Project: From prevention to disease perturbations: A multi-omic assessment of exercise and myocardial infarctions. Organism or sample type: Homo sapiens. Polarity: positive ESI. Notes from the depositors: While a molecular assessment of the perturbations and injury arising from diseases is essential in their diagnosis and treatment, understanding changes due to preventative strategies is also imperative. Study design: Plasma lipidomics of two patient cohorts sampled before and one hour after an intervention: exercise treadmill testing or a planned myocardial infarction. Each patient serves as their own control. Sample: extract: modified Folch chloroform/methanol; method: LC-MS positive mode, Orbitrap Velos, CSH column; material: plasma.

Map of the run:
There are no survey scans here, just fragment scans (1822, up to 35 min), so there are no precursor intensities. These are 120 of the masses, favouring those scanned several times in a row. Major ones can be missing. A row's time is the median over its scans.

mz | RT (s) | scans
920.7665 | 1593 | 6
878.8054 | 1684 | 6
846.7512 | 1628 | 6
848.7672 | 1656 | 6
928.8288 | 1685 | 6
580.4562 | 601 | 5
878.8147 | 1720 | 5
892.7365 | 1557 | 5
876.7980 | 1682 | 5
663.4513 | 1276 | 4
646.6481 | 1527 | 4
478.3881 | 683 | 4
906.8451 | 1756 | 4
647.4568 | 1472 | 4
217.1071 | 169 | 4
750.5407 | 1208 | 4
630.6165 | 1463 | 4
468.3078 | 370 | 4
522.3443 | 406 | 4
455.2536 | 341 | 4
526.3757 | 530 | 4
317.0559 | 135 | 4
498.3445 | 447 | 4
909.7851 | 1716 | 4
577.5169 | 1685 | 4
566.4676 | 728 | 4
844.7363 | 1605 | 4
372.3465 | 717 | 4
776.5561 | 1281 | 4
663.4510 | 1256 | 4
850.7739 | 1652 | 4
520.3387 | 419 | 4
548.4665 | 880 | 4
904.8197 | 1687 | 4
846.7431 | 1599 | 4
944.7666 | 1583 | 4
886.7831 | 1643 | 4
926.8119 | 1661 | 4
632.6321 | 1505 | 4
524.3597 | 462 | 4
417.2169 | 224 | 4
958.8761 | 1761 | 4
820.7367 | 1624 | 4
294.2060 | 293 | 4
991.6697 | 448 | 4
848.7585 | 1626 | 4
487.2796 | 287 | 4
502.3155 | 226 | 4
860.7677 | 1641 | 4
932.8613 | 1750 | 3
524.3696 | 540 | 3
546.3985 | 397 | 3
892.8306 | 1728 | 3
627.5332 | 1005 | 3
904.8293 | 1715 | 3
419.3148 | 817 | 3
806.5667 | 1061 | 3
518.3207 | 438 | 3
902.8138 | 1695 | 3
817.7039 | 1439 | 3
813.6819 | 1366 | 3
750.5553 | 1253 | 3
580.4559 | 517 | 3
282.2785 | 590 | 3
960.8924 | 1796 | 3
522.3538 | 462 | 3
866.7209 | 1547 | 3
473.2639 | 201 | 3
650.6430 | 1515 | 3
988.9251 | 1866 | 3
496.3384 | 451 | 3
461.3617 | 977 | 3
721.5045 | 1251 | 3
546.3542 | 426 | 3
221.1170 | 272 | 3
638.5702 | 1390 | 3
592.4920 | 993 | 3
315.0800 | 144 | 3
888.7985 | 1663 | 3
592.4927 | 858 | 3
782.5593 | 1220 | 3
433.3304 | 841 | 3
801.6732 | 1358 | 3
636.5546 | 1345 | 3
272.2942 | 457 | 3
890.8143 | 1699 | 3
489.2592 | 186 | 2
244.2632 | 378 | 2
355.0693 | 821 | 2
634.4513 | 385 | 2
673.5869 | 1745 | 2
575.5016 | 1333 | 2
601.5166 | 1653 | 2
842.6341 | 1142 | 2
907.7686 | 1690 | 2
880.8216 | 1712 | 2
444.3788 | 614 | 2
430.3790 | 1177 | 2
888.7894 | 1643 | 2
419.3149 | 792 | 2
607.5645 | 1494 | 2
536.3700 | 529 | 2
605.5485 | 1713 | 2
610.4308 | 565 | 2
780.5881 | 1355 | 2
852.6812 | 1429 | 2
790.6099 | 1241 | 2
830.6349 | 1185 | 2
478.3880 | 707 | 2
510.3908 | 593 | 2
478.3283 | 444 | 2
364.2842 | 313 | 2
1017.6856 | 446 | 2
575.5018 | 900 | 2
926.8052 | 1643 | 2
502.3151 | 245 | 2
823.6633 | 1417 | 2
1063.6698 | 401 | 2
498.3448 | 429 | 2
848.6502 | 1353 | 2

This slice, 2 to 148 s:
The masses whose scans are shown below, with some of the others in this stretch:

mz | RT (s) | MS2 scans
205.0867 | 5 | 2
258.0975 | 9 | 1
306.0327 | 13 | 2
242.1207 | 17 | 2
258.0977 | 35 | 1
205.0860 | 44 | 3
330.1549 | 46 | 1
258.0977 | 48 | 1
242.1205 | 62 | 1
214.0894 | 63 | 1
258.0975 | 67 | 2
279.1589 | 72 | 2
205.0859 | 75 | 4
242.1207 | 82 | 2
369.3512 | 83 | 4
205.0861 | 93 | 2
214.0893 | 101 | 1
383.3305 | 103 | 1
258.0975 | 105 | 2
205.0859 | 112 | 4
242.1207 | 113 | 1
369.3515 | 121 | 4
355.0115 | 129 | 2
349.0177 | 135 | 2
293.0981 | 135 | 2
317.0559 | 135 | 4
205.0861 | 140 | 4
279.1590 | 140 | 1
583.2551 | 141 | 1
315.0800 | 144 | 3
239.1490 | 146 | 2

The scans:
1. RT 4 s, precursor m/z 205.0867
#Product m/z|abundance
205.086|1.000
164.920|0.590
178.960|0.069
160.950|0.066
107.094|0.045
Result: Reads as inorganic or metal-containing ion. A better scan would help confirm this.

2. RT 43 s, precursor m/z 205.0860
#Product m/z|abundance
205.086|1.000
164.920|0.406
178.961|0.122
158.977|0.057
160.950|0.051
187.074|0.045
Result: Ion formula probably C12H13O3+. A better scan would help confirm this.

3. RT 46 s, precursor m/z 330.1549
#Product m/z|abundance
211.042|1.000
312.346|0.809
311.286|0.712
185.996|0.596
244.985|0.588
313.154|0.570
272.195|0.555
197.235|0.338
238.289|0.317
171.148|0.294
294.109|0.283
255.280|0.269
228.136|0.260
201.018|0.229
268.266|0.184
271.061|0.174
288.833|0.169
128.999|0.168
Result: Ion formula probably C16H20N5O3+. A better scan would help confirm this. Some main peaks are unassigned, so the spectrum may be mixed.

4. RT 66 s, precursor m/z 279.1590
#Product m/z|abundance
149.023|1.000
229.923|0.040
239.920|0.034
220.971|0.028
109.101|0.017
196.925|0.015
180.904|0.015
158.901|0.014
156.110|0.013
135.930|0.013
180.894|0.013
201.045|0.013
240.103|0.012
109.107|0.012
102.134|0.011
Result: Likely formula C16H22O4 ([M+H]+, ion C16H23O4+). Class: Benzene and substituted derivatives. A better scan would help confirm this.
Chance of each structure for C16H22O4 [M+H]+: Dibutyl phthalate, CCCCOC(=O)c1ccccc1C(=O)OCCCC (29%); Diisobutyl phthalate, CC(C)COC(=O)c1ccccc1C(=O)OCC(C)C (9%); MEHP, CCCCC(CC)COC(=O)c1ccccc1C(=O)O (6%); Octyl hydrogen phthalate, CCCCCCCCOC(=O)c1ccccc1C(=O)O (4%); none of these (52%)
Peaks: 149.023 C8H5O3+

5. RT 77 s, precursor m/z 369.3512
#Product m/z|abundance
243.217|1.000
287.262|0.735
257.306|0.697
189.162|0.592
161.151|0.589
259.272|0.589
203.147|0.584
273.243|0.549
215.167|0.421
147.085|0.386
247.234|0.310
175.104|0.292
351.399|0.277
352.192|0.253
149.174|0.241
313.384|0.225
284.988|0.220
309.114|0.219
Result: Composition C27H45+; not identified further. A better scan would help confirm this. Some main peaks are unassigned, so the spectrum may be mixed.

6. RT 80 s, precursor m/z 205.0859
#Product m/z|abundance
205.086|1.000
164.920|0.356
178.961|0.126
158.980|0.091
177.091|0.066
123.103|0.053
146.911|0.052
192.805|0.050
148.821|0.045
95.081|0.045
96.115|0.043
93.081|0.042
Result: Ion formula probably C12H13O3+. A better scan would help confirm this.

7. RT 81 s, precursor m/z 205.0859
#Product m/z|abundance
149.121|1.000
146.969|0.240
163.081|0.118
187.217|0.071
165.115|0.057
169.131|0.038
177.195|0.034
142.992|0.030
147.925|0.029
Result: Ion formula probably C12H13O3+. A better scan would help confirm this. Some main peaks are unassigned, so the spectrum may be mixed.

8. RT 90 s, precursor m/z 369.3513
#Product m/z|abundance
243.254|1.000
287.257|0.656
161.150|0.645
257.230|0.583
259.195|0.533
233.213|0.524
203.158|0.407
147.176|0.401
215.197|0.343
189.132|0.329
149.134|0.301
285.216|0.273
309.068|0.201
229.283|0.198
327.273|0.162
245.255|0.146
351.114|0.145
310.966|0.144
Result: Composition C27H45+; not identified further. A better scan would help confirm this. Some main peaks are unassigned, so the spectrum may be mixed.

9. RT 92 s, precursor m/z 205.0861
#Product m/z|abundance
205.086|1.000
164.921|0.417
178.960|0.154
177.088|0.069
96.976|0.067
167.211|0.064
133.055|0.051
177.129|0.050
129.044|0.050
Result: Reads as inorganic or metal-containing ion.

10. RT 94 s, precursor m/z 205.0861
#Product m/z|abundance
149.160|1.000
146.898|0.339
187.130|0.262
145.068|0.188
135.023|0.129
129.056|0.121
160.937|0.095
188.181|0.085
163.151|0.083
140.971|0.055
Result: Ion formula probably C12H13O3+. A better scan would help confirm this. Some main peaks are unassigned, so the spectrum may be mixed.

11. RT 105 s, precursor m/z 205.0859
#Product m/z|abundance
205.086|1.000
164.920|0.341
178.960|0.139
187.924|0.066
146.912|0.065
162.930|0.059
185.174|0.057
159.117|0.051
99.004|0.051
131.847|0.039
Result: Reads as inorganic or metal-containing ion.

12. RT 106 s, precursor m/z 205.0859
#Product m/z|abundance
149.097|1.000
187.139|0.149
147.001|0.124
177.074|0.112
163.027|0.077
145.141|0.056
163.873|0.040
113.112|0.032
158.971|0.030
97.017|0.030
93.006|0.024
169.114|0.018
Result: Ion formula probably C12H13O3+. A better scan would help confirm this.
Peaks: 149.097 C10H13O+ loss of C2O2

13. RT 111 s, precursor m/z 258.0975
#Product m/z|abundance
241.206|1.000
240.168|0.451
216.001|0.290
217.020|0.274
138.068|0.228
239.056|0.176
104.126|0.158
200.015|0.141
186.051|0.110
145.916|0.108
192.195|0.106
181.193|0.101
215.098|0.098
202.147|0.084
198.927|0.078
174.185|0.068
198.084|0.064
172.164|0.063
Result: Not annotated.

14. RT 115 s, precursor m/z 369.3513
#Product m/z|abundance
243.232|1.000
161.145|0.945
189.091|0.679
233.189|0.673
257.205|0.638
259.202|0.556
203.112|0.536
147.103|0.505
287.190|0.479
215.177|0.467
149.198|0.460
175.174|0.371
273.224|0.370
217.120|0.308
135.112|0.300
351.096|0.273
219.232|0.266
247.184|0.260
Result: Ion formula probably C27H45+. A better scan would help confirm this. Some main peaks are unassigned, so the spectrum may be mixed.

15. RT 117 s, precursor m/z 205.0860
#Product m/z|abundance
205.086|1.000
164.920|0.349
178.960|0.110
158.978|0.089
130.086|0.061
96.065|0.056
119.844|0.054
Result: Ion formula probably C12H13O3+. A better scan would help confirm this.

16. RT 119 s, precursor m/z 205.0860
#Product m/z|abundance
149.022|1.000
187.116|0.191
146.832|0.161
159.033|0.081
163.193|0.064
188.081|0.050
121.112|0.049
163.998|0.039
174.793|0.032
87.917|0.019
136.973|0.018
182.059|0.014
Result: Ion formula probably C12H13O3+. A better scan would help confirm this.

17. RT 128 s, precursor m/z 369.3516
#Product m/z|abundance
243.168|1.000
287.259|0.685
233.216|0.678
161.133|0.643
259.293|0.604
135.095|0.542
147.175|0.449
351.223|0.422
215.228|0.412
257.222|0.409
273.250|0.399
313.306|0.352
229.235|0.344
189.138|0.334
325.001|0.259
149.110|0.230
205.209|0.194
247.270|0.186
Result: Composition C27H45+; not identified further. A better scan would help confirm this. Some main peaks are unassigned, so the spectrum may be mixed.

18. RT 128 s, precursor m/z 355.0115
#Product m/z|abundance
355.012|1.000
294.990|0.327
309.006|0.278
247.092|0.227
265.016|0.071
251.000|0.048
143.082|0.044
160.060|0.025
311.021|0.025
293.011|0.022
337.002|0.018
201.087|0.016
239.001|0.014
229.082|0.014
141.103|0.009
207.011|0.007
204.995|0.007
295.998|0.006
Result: Mass differences fit CH2O2 to 309.006, C2H4O2 to 294.990. Low-mass fragments fit 143.082 C6H11N2O2+.

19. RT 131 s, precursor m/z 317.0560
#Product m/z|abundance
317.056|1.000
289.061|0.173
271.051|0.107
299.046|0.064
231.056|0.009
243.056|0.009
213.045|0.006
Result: Mass differences fit H2O to 299.046, CO to 289.061, CH2O2 to 271.051. Formula candidates: C17H14ClO4+ 0.29.

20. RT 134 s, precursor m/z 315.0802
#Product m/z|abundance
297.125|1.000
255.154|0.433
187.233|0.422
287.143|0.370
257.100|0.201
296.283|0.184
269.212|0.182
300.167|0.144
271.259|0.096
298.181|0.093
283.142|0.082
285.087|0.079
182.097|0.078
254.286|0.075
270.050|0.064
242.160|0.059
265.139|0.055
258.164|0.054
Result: Ion formula probably C10H16N2NaO8+. This ion alone may not settle the call. Some main peaks are unassigned, so the spectrum may be mixed.

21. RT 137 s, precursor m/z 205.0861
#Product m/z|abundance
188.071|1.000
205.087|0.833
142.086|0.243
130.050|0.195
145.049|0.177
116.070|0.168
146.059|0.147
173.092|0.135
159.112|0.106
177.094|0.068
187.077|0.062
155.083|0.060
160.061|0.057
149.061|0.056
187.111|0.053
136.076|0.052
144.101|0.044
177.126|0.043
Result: Ion formula probably C12H13O3+. A better scan would help confirm this.

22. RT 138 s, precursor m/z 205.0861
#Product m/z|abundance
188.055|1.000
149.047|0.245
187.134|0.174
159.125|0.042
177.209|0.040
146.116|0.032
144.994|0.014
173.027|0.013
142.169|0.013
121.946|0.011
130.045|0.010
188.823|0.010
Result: Ion formula probably C12H13O3+. A better scan would help confirm this. Some main peaks are unassigned, so the spectrum may be mixed.

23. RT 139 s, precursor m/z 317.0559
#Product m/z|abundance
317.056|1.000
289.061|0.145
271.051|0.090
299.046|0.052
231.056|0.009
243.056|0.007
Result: Mass differences fit H2O to 299.046, CO to 289.061, CH2O2 to 271.051. Formula candidates: C13H14N2NaO4S+ 0.24; C15H10FN2O5+ 0.20; C17H14ClO4+ 0.10.

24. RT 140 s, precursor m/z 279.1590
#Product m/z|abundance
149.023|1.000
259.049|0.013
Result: Likely formula C16H22O4 ([M+H]+, ion C16H23O4+). Class: Benzene and substituted derivatives.
Chance of each structure for C16H22O4 [M+H]+: Dibutyl phthalate, CCCCOC(=O)c1ccccc1C(=O)OCCCC (27%); Diisobutyl phthalate, CC(C)COC(=O)c1ccccc1C(=O)OCC(C)C (5%); Octyl hydrogen phthalate, CCCCCCCCOC(=O)c1ccccc1C(=O)O (4%); none of these (64%)
Peaks: 149.023 C8H5O3+

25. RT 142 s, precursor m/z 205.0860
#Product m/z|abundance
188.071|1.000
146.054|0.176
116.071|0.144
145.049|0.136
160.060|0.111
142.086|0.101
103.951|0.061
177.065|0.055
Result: Low-mass fragments fit 142.086 C7H12NO2+.

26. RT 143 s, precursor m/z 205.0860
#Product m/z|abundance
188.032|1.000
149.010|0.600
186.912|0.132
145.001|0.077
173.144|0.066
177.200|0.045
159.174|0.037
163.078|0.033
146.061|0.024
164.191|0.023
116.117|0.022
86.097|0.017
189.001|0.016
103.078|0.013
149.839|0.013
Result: Ion formula probably C12H13O3+. A better scan would help confirm this. Some main peaks are unassigned, so the spectrum may be mixed.

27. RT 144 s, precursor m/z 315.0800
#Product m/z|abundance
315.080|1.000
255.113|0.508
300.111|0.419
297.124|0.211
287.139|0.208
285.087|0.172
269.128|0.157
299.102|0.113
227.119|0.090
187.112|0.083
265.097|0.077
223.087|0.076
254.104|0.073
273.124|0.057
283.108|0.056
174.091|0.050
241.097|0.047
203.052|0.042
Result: Ion formula probably C10H16N2NaO8+. This ion alone may not settle the call.

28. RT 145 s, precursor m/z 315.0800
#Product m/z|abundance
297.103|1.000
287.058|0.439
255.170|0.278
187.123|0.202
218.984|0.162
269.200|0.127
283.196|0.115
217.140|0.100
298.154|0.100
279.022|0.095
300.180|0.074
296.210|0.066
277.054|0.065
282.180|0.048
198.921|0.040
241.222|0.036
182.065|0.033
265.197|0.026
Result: Ion formula probably C10H16N2NaO8+. This ion alone may not settle the call. Some main peaks are unassigned, so the spectrum may be mixed.

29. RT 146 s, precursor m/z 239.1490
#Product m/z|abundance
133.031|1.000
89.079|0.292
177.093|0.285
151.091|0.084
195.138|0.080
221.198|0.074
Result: Composition C10H23O6+; not identified further. A better scan would help confirm this. Some main peaks are unassigned, so the spectrum may be mixed.

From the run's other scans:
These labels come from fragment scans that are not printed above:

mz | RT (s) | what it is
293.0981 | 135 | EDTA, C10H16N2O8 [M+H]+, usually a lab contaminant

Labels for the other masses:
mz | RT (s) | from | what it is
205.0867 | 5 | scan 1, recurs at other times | probably an inorganic or metal-containing ion (perhaps background, or a peak's tail)
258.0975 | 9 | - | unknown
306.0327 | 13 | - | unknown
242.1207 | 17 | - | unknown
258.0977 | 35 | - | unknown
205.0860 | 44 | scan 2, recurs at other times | tentatively C12H13O3+ (perhaps background, or a peak's tail)
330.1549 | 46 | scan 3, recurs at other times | tentatively C16H20N5O3+ (the spectrum may be mixed) (perhaps background, or a peak's tail)
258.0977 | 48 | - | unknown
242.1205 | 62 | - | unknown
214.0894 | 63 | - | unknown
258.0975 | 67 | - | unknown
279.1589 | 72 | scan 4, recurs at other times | probably C16H22O4 [M+H]+ (perhaps background, or a peak's tail)
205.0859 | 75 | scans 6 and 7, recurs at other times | tentatively C12H13O3+ (perhaps background, or a peak's tail)
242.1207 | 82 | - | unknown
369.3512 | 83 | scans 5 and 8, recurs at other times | probably C27H45+ (the spectrum may be mixed) (perhaps background, or a peak's tail)
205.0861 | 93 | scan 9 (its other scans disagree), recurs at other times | probably an inorganic or metal-containing ion (perhaps background, or a peak's tail)
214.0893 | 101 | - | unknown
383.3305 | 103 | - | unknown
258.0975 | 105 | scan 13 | unknown
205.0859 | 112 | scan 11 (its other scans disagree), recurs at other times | probably an inorganic or metal-containing ion (perhaps background, or a peak's tail)
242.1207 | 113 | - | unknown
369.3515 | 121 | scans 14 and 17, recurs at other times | tentatively C27H45+ (the spectrum may be mixed) (perhaps background, or a peak's tail)
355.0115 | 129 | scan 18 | unknown
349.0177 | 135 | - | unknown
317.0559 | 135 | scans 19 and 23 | unknown
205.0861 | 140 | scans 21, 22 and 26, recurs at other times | tentatively C12H13O3+ (perhaps background, or a peak's tail)
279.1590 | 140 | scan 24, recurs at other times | probably C16H22O4 [M+H]+ (perhaps background, or a peak's tail)
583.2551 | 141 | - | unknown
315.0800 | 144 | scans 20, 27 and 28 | tentatively C10H16N2NaO8+ (the spectrum may be mixed)
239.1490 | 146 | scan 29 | probably C10H23O6+ (the spectrum may be mixed)